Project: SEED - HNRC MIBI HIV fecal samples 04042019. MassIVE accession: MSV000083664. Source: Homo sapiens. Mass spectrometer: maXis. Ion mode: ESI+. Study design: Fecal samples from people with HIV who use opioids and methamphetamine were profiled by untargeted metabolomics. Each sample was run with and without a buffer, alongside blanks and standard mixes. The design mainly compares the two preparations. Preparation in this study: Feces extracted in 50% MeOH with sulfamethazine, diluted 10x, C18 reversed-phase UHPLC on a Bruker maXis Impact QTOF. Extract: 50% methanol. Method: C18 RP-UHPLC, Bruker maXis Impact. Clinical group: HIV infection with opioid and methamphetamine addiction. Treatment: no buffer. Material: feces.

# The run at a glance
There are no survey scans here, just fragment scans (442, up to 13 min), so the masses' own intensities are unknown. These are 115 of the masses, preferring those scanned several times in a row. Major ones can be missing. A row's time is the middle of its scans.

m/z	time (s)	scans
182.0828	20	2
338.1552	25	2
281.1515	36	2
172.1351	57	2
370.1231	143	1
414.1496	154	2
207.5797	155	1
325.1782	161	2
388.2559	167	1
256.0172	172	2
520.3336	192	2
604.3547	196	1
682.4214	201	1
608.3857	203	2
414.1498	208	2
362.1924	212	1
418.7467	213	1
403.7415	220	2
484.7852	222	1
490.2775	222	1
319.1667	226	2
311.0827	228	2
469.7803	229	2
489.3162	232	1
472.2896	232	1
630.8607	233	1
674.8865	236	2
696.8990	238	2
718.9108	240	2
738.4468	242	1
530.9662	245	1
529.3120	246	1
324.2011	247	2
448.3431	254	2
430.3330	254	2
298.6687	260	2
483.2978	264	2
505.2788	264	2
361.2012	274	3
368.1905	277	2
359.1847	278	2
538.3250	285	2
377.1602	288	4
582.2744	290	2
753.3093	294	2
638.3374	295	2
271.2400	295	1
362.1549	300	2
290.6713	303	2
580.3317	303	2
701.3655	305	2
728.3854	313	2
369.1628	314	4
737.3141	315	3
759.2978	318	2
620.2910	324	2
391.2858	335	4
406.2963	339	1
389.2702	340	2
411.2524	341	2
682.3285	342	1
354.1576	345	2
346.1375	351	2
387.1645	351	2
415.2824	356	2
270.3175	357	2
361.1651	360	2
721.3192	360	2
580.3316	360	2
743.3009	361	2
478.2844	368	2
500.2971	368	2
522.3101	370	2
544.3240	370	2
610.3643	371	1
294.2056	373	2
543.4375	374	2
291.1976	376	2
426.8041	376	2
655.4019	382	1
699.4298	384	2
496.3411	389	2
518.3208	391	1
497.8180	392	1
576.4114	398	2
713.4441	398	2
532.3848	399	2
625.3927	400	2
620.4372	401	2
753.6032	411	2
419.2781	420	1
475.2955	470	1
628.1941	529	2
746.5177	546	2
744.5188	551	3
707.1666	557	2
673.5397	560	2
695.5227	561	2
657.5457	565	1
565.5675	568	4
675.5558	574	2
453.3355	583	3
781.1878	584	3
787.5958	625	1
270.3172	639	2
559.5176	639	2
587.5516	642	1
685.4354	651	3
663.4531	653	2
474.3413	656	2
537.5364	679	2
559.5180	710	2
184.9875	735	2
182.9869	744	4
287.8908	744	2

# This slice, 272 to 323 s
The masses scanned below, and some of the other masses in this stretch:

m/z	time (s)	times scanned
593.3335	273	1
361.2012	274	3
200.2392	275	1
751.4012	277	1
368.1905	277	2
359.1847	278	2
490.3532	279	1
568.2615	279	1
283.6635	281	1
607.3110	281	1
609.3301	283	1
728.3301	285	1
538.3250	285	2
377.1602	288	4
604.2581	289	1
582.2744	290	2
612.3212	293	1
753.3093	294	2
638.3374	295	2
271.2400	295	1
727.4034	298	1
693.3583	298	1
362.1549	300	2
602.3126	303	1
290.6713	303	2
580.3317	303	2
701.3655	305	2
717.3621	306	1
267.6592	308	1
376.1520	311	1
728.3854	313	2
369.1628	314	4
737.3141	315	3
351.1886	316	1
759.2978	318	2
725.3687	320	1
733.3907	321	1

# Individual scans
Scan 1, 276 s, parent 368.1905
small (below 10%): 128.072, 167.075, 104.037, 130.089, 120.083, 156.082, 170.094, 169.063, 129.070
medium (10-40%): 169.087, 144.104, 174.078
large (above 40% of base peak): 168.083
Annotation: Likely formula C19H29NO4S ([M+H]+, ion C19H30NO4S+). A better scan would help confirm this.
Peak assignments: 104.037 = C3H6NO3+; 120.083 = C8H10N+; 128.072 = C6H10NO2+; 130.089 = C6H12NO2+; 144.104 = C7H14NO2+; 167.075 = C6H15O3S+; 168.083 = C12H10N+; 174.078 = C7H12NO4+ loss of C12H18S

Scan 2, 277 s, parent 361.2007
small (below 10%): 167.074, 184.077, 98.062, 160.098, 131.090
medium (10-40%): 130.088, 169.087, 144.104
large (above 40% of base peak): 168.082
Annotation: Tentative composition C19H30NaO5+. This ion alone may not settle the call. Some main peaks are unassigned, so the spectrum may be mixed.

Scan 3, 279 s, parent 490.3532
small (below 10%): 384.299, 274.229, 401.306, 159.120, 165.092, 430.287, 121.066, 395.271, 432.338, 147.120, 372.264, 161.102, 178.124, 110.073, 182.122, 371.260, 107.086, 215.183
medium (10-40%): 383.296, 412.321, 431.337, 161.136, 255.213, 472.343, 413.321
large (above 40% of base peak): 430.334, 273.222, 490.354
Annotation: Likely formula C29H47NO5 ([M+H]+, ion C29H48NO5+). Class: Steroids and steroid derivatives.
Chance of each structure for C29H47NO5 [M+H]+: CC(=O)OC1CC(CO)CNC12OC1CC3C4CCC5CC(O)CCC5(C)C4CCC3(C)C1C2C (in silico), p=0.17; something else, p=0.83
Peak assignments: 107.086 = C8H11+; 121.066 = C8H9O+; 147.120 = C11H15+; 159.120 = C12H15+; 161.136 = C12H17+; 165.092 = C10H13O2+; 178.124 = C11H16NO+; 215.183 = C16H23+; 255.213 = C19H27+; 273.222 = C19H29O+; 371.260 = C24H35O3+ loss of C5H13NO2; 383.296 = C26H39O2+ loss of C3H9NO3; 401.306 = C26H41O3+ loss of C3H7NO2; 430.334 = C27H44NO3+ loss of C2H4O2; 472.343 = C29H46NO4+ loss of H2O; 490.354 = C29H48NO5+ precursor

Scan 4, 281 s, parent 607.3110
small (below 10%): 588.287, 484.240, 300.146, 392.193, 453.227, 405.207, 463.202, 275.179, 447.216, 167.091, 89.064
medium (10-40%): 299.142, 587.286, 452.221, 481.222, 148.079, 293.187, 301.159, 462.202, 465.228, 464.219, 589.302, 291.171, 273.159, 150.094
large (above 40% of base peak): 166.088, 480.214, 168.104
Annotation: Likely formula C33H42N4O7 ([M+H]+, ion C33H43N4O7+). Class: Tetrapyrroles and derivatives.
Peak assignments: 148.079 = C9H10NO+; 150.094 = C9H12NO+; 166.088 = C9H12NO2+; 168.104 = C9H14NO2+; 273.159 = C11H21N4O4+; 275.179 = C16H23N2O2+; 299.142 = C17H19N2O3+; 392.193 = C24H26NO4+; 452.221 = C25H30N3O5+ loss of C8H13NO2; 453.227 = C27H33O6+ loss of C6H10N4O; 462.202 = C26H28N3O5+ loss of C7H15NO2; 464.219 = C26H30N3O5+ loss of C7H13NO2; 465.228 = C28H33O6+ loss of C5H10N4O; 480.214 = C26H30N3O6+ loss of C7H13NO; 484.240 = C27H34NO7+ loss of C6H9N3; 589.302 = C33H41N4O6+ loss of H2O

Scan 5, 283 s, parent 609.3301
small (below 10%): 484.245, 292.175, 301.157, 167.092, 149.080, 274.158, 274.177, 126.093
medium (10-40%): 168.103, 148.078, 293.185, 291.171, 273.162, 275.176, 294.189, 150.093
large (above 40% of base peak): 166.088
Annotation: Likely formula C33H44N4O7 ([M+H]+, ion C33H45N4O7+). Class: Tetrapyrroles and derivatives.
Chance of each structure for C33H44N4O7 [M+H]+: CCC1=C(C)C(Cc2[nH]c(Cc3[nH]c(CC4NC(=O)C(C)=C4CCO)c(C)c3CCC(=O)O)c(CCC(=O)O)c2C)NC1=O, p=0.10; something else, p=0.90
Peak assignments: 148.078 = C9H10NO+; 150.093 = C9H12NO+; 166.088 = C9H12NO2+; 168.103 = C9H14NO2+; 273.162 = C16H21N2O2+; 293.185 = C11H25N4O5+; 294.189 = C20H24NO+; 484.245 = C26H34N3O6+ loss of C7H11NO

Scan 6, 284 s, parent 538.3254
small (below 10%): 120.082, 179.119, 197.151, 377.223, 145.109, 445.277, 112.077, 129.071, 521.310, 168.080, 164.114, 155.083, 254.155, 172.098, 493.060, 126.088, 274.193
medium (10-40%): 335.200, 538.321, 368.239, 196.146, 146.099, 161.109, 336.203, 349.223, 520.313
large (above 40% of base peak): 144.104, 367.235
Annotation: Likely COC(=O)NC(C(=O)NNCC(O)C(Cc1ccccc1)NC(=O)C(NC(=O)OC)C(C)(C)C)C(C)(C)C (C26H43N5O7, [M+H]+). Class: Carboxylic acids and derivatives.
Chance of each structure for C26H43N5O7 [M+H]+: COC(=O)NC(C(=O)NNCC(O)C(Cc1ccccc1)NC(=O)C(NC(=O)OC)C(C)(C)C)C(C)(C)C, p=0.76; something else, p=0.24
Peak assignments: 112.077 = C6H10NO+; 120.082 = C8H10N+; 144.104 = C7H14NO2+ (piece *C(NC(=O)OC)C(C)(C)C); 146.099 = C10H12N+; 161.109 = C10H13N2+; 179.119 = C10H15N2O+; 196.146 = C10H18N3O+; 367.235 = C18H31N4O4+ loss of C8H13NO3; 445.277 = C25H37N2O5+ loss of CH7N3O2; 520.313 = C26H42N5O6+ loss of H2O

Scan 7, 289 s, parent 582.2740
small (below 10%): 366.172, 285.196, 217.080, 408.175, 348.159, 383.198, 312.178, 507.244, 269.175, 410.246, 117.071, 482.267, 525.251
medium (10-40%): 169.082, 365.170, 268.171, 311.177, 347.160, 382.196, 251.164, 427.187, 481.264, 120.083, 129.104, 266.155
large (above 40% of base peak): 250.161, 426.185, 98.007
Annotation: [M+H]+ of C30H39N5O5S; best candidate, uncertain: CNC(=O)NC(C(=O)NC(Cc1ccccc1)CC(O)C(Cc1ccccc1)NC(=O)OCc1cncs1)C(C)C.
Chance of each structure for C30H39N5O5S [M+H]+: CNC(=O)NC(C(=O)NC(Cc1ccccc1)CC(O)C(Cc1ccccc1)NC(=O)OCc1cncs1)C(C)C, p=0.65; something else, p=0.35
Peak assignments: 98.007 = C4H4NS+; 117.071 = C9H9+; 120.083 = C8H10N+; 129.104 = C6H13N2O+; 507.244 = C28H35N4O3S+ loss of C2H5NO2; 525.251 = C29H37N2O5S+ loss of CH3N3

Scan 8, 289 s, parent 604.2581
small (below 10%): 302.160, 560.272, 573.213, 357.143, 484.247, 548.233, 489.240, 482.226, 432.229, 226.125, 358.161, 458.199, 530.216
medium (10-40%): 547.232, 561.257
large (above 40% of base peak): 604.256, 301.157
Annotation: Elutes with scan 7, and together they fit one molecule, C30H39N5O5S, as [M+H]+ there and [M+Na]+ here. [M+Na]+ of C30H39N5O5S; best candidate, uncertain: CNC(=O)NC(C(=O)NC(Cc1ccccc1)CC(O)C(Cc1ccccc1)NC(=O)OCc1cncs1)C(C)C. Class: Carboxylic acids and derivatives. This ion alone may not settle the call.
Peak assignments: 547.232 = C29H36N2NaO5S+ loss of CH3N3; 560.272 = C29H39N5NaO3S+ loss of CO2; 561.257 = C29H38N4NaO4S+ loss of HNCO; 573.213 = C29H34N4NaO5S+ loss of CH5N; 604.256 = C30H39N5NaO5S+ precursor

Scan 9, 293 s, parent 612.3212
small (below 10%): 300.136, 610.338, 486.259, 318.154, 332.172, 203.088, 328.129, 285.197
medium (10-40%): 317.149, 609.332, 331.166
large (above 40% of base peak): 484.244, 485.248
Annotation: Ranked ion formulas (unconfirmed): C27H50NO14+, score 0.11.

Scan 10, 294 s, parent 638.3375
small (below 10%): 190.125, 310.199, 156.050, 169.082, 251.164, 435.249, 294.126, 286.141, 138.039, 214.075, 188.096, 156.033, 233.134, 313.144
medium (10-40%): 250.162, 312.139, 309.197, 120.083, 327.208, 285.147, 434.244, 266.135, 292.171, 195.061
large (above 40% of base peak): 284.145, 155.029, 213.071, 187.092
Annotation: Likely formula C34H47N5O5S ([M+H]+, ion C34H48N5O5S+).
Chance of each structure for C34H47N5O5S [M+H]+: CC(=O)NC(Cc1ccccc1)C(O)CC(Cc1ccccc1)NC(=O)C(NC(=O)N(C)Cc1csc(C(C)(C)O)n1)C(C)C (in silico), p=0.12; CC(=O)NC(Cc1ccccc1)CC(O)C(Cc1ccccc1)NC(=O)C(NC(=O)N(C)Cc1csc(C(C)(C)O)n1)C(C)C (in silico), p=0.04; something else, p=0.84
Peak assignments: 120.083 = C8H10N+; 138.039 = C7H8NS+; 155.029 = C6H7N2OS+; 156.050 = C7H10NOS+; 187.092 = C8H15N2OS+; 190.125 = C12H16NO+; 195.061 = C9H11N2OS+; 266.135 = C13H20N3OS+

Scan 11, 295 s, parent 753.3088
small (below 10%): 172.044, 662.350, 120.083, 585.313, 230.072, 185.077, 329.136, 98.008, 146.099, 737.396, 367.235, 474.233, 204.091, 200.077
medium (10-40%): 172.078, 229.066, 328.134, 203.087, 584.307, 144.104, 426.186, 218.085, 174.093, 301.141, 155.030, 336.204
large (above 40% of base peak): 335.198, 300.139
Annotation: Likely formula C37H48N6O7S2 ([M+H]+, ion C37H49N6O7S2+).
Chance of each structure for C37H48N6O7S2 [M+H]+: CC(C)C(NC(=O)N(C)Cc1csc(C(C)(O)CO)n1)C(=O)NC(Cc1ccccc1)CC(O)C(Cc1ccccc1)NC(=O)OCc1cncs1, p=0.09; CC(C)C(NC(=O)N(C)Cc1csc(C(C)(C)OO)n1)C(=O)NC(Cc1ccccc1)CC(O)C(Cc1ccccc1)NC(=O)OCc1cncs1, p=0.04; something else, p=0.87
Peak assignments: 98.008 = C4H4NS+; 120.083 = C8H10N+; 144.104 = C7H14NO2+; 172.044 = C7H10NO2S+; 172.078 = C11H10NO+; 174.093 = C11H12NO+

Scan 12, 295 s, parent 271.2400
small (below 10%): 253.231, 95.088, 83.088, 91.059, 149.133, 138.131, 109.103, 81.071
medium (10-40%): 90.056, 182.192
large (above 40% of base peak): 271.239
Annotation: Tentative composition C15H31N2O2+.
Peak assignments: 81.071 = C6H9+ loss of C9H22N2O2; 83.088 = C6H11+ loss of C9H20N2O2; 90.056 = C3H8NO2+ loss of C12H23N; 95.088 = C7H11+ loss of C8H20N2O2; 109.103 = C8H13+ loss of C7H18N2O2; 149.133 = C11H17+; 182.192 = C12H24N+ loss of C3H7NO2; 253.231 = C15H29N2O+ loss of H2O; 271.239 = C15H31N2O2+ precursor

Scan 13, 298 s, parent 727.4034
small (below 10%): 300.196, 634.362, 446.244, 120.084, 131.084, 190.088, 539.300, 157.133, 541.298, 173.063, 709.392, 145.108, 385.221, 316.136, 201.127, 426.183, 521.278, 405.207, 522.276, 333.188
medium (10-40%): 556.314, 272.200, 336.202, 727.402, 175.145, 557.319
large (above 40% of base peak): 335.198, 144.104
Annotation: No confident match or formula.

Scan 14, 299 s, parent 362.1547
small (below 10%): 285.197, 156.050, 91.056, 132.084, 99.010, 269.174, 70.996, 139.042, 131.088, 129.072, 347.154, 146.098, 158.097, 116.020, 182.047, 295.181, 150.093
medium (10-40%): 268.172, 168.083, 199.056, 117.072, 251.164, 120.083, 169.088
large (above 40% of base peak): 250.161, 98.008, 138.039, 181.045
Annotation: Ranked ion formulas (unconfirmed): C18H24N3O3S+, score 0.54. Top candidate: [M+H]+ of C18H23N3O3S. If C18H24N3O3S+: fragments: 268.172 C18H22NO+, 181.045 C8H9N2OS+, 158.097 C11H12N+, 156.050 C7H10NOS+, 146.098 C10H12N+, 138.039 C7H8NS+, 129.072 C10H9+, 120.083 C8H10N+, 117.072 C9H9+, 98.008 C4H4NS+, 91.056 C7H7+, 70.996 C3H3S+.

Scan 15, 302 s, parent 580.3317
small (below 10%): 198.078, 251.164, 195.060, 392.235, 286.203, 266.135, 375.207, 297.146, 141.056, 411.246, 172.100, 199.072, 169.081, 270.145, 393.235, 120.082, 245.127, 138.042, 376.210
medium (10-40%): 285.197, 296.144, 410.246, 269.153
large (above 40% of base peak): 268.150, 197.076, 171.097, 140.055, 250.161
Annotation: [M+H]+ of C32H45N5O3S; a weak lead is CC(C)c1nc(CN(C)C(=O)NC(C(=O)NC(Cc2ccccc2)CC(O)C(N)Cc2ccccc2)C(C)C)cs1 or something close to it.
Chance of each structure for C32H45N5O3S [M+H]+: CC(C)c1nc(CN(C)C(=O)NC(C(=O)NC(Cc2ccccc2)CC(O)C(N)Cc2ccccc2)C(C)C)cs1, p=0.48; something else, p=0.52
Peak assignments: 140.055 = C7H10NS+; 169.081 = C8H13N2S+; 171.097 = C8H15N2S+; 195.060 = C9H11N2OS+; 197.076 = C9H13N2OS+; 266.135 = C13H20N3OS+; 268.150 = C13H22N3OS+; 392.235 = C24H30N3O2+ loss of C8H16N2OS

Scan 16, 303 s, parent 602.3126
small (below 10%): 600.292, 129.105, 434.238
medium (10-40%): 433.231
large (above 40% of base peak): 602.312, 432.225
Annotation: Elutes with scan 15, and the two masses fit one molecule, C32H45N5O3S, as [M+H]+ there and [M+Na]+ here. [M+Na]+ of C32H45N5O3S; best candidate, uncertain: CC(C)c1nc(CN(C)C(=O)NC(C(=O)NC(Cc2ccccc2)CC(O)C(N)Cc2ccccc2)C(C)C)cs1. Class: Carboxylic acids and derivatives.
Chance of each structure for C32H45N5O3S [M+Na]+: CC(C)c1nc(CN(C)C(=O)NC(C(=O)NC(Cc2ccccc2)CC(O)C(N)Cc2ccccc2)C(C)C)cs1, p=0.70; something else, p=0.30
Peak assignments: 129.105 = C6H13N2O+; 602.312 = C32H45N5NaO3S+ precursor

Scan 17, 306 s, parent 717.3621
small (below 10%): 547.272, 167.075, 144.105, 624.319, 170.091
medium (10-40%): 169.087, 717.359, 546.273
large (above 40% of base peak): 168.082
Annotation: Unassigned.

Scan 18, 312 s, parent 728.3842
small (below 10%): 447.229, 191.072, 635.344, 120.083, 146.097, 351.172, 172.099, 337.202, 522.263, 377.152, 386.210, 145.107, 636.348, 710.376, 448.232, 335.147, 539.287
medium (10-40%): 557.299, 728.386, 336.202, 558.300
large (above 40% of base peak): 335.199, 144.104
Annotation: Ranked ion formulas (unconfirmed): C43H54NO9+, score 0.37; C36H58NO14+, score 0.27.

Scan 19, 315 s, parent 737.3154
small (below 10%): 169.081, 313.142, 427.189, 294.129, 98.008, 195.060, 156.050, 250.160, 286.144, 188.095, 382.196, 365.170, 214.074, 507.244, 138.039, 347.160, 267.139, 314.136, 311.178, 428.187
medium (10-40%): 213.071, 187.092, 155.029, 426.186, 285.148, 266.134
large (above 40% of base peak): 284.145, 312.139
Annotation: [M+H]+ of C37H48N6O6S2; best candidate, uncertain: Hydroxy Ritonavir, CC(C)C(NC(=O)N(C)Cc1csc(C(C)(C)O)n1)C(=O)NC(Cc1ccccc1)CC(O)C(Cc1ccccc1)NC(=O)OCc1cncs1. Class: Carboxylic acids and derivatives.
Chance of each structure for C37H48N6O6S2 [M+H]+: Hydroxy Ritonavir, CC(C)C(NC(=O)N(C)Cc1csc(C(C)(C)O)n1)C(=O)NC(Cc1ccccc1)CC(O)C(Cc1ccccc1)NC(=O)OCc1cncs1, p=0.67; something else, p=0.33
Peak assignments: 98.008 = C4H4NS+; 155.029 = C6H7N2OS+; 156.050 = C7H10NOS+; 169.081 = C8H13N2S+; 187.092 = C8H15N2OS+; 195.060 = C9H11N2OS+

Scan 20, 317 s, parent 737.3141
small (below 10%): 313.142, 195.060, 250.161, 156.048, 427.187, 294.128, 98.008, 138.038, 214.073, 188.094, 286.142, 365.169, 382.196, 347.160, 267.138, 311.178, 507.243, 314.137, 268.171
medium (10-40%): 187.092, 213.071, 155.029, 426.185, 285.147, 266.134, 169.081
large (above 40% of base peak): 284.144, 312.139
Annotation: [M+H]+ of C37H48N6O6S2; best candidate, uncertain: Hydroxy Ritonavir, CC(C)C(NC(=O)N(C)Cc1csc(C(C)(C)O)n1)C(=O)NC(Cc1ccccc1)CC(O)C(Cc1ccccc1)NC(=O)OCc1cncs1. Class: Carboxylic acids and derivatives.
Chance of each structure for C37H48N6O6S2 [M+H]+: Hydroxy Ritonavir, CC(C)C(NC(=O)N(C)Cc1csc(C(C)(C)O)n1)C(=O)NC(Cc1ccccc1)CC(O)C(Cc1ccccc1)NC(=O)OCc1cncs1, p=0.67; something else, p=0.33
Peak assignments: 98.008 = C4H4NS+; 138.038 = C7H8NS+; 155.029 = C6H7N2OS+; 156.048 = C7H10NOS+; 169.081 = C8H13N2S+; 187.092 = C8H15N2OS+; 195.060 = C9H11N2OS+

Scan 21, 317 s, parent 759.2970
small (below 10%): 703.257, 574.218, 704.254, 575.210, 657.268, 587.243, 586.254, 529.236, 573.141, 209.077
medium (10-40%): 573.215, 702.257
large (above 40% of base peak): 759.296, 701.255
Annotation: Comes out with scan 19, and together they fit one molecule, C37H48N6O6S2, as [M+H]+ there and [M+Na]+ here. [M+Na]+ of C37H48N6O6S2; best candidate, uncertain: Hydroxy Ritonavir, CC(C)C(NC(=O)N(C)Cc1csc(C(C)(C)O)n1)C(=O)NC(Cc1ccccc1)CC(O)C(Cc1ccccc1)NC(=O)OCc1cncs1. Class: Carboxylic acids and derivatives.
Chance of each structure for C37H48N6O6S2 [M+Na]+: Hydroxy Ritonavir, CC(C)C(NC(=O)N(C)Cc1csc(C(C)(C)O)n1)C(=O)NC(Cc1ccccc1)CC(O)C(Cc1ccccc1)NC(=O)OCc1cncs1, p=0.57; something else, p=0.43
Peak assignments: 704.254 = C34H43N5NaO6S2+ loss of C3H5N; 759.296 = C37H48N6NaO6S2+ precursor

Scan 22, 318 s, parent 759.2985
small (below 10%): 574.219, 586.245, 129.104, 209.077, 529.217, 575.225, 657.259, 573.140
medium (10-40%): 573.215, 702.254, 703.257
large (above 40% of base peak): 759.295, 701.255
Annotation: Elutes with scan 19, and the two masses fit one molecule, C37H48N6O6S2, as [M+H]+ there and [M+Na]+ here. [M+Na]+ of C37H48N6O6S2; best candidate, uncertain: Hydroxy Ritonavir, CC(C)C(NC(=O)N(C)Cc1csc(C(C)(C)O)n1)C(=O)NC(Cc1ccccc1)CC(O)C(Cc1ccccc1)NC(=O)OCc1cncs1. Class: Carboxylic acids and derivatives.
Chance of each structure for C37H48N6O6S2 [M+Na]+: Hydroxy Ritonavir, CC(C)C(NC(=O)N(C)Cc1csc(C(C)(C)O)n1)C(=O)NC(Cc1ccccc1)CC(O)C(Cc1ccccc1)NC(=O)OCc1cncs1, p=0.57; something else, p=0.43
Peak assignments: 129.104 = C6H13N2O+; 702.254 = C34H41N5NaO6S2+ loss of C3H7N

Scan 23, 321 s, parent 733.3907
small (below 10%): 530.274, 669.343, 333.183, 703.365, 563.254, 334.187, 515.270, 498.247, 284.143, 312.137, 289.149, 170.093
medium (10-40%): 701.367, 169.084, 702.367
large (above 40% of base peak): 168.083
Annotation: Losses from the precursor: CH4O to 701.367. Ranked ion formulas (unconfirmed): C33H57N4O14+, score 0.08.

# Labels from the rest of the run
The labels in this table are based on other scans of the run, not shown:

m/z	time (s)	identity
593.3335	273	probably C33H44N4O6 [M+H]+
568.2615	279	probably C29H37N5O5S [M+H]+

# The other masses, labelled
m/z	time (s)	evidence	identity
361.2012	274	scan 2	tentatively C19H30NaO5+ (the spectrum may be mixed)
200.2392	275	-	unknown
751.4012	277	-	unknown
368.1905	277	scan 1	probably C19H29NO4S [M+H]+
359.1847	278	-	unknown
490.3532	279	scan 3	probably C29H47NO5 [M+H]+
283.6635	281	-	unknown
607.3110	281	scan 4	probably C33H42N4O7 [M+H]+
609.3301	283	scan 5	probably C33H44N4O7 [M+H]+
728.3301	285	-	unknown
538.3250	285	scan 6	likely COC(=O)NC(C(=O)NNCC(O)C(Cc1ccccc1)NC(=O)C(NC(=O)OC)C(C)(C)C)C(C)(C)C, C26H43N5O7 [M+H]+
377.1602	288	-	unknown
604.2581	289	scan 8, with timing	probably [M+Na]+ of the molecule that gives 582.2744 (C30H39N5O5S)
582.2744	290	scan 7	tentatively CNC(=O)NC(C(=O)NC(Cc1ccccc1)CC(O)C(Cc1ccccc1)NC(=O)OCc1cncs1)C(C)C, C30H39N5O5S [M+H]+
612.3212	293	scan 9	unknown
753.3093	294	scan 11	probably C37H48N6O7S2 [M+H]+
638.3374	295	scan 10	probably C34H47N5O5S [M+H]+
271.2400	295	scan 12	tentatively C15H31N2O2+
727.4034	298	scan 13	unknown
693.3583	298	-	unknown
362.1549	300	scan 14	unknown
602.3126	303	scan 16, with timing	probably [M+Na]+ of the molecule that gives 580.3317 (C32H45N5O3S)
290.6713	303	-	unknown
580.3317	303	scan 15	tentatively CC(C)c1nc(CN(C)C(=O)NC(C(=O)NC(Cc2ccccc2)CC(O)C(N)Cc2ccccc2)C(C)C)cs1 or an isomer, C32H45N5O3S [M+H]+
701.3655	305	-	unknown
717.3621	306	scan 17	unknown
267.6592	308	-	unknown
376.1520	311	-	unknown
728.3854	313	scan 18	unknown
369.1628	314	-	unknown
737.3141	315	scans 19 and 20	tentatively Hydroxy Ritonavir, C37H48N6O6S2 [M+H]+
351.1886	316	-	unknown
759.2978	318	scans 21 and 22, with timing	probably [M+Na]+ of the molecule that gives 737.3141 (tentatively Hydroxy Ritonavir)
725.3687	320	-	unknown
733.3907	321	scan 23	unknown

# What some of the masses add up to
- At 290 s, 2 masses probably come from one molecule, tentatively CNC(=O)NC(C(=O)NC(Cc1ccccc1)CC(O)C(Cc1ccccc1)NC(=O)OCc1cncs1)C(C)C (C30H39N5O5S): 582.2744 [M+H]+ and 604.2581 [M+Na]+.
- At 303 s, 2 masses probably come from one molecule, tentatively CC(C)c1nc(CN(C)C(=O)NC(C(=O)NC(Cc2ccccc2)CC(O)C(N)Cc2ccccc2)C(C)C)cs1 or an isomer (C32H45N5O3S): 580.3317 [M+H]+ and 602.3126 [M+Na]+.
- At 315 s, 2 masses probably come from one molecule, tentatively Hydroxy Ritonavir (C37H48N6O6S2): 737.3141 [M+H]+ and 759.2978 [M+Na]+.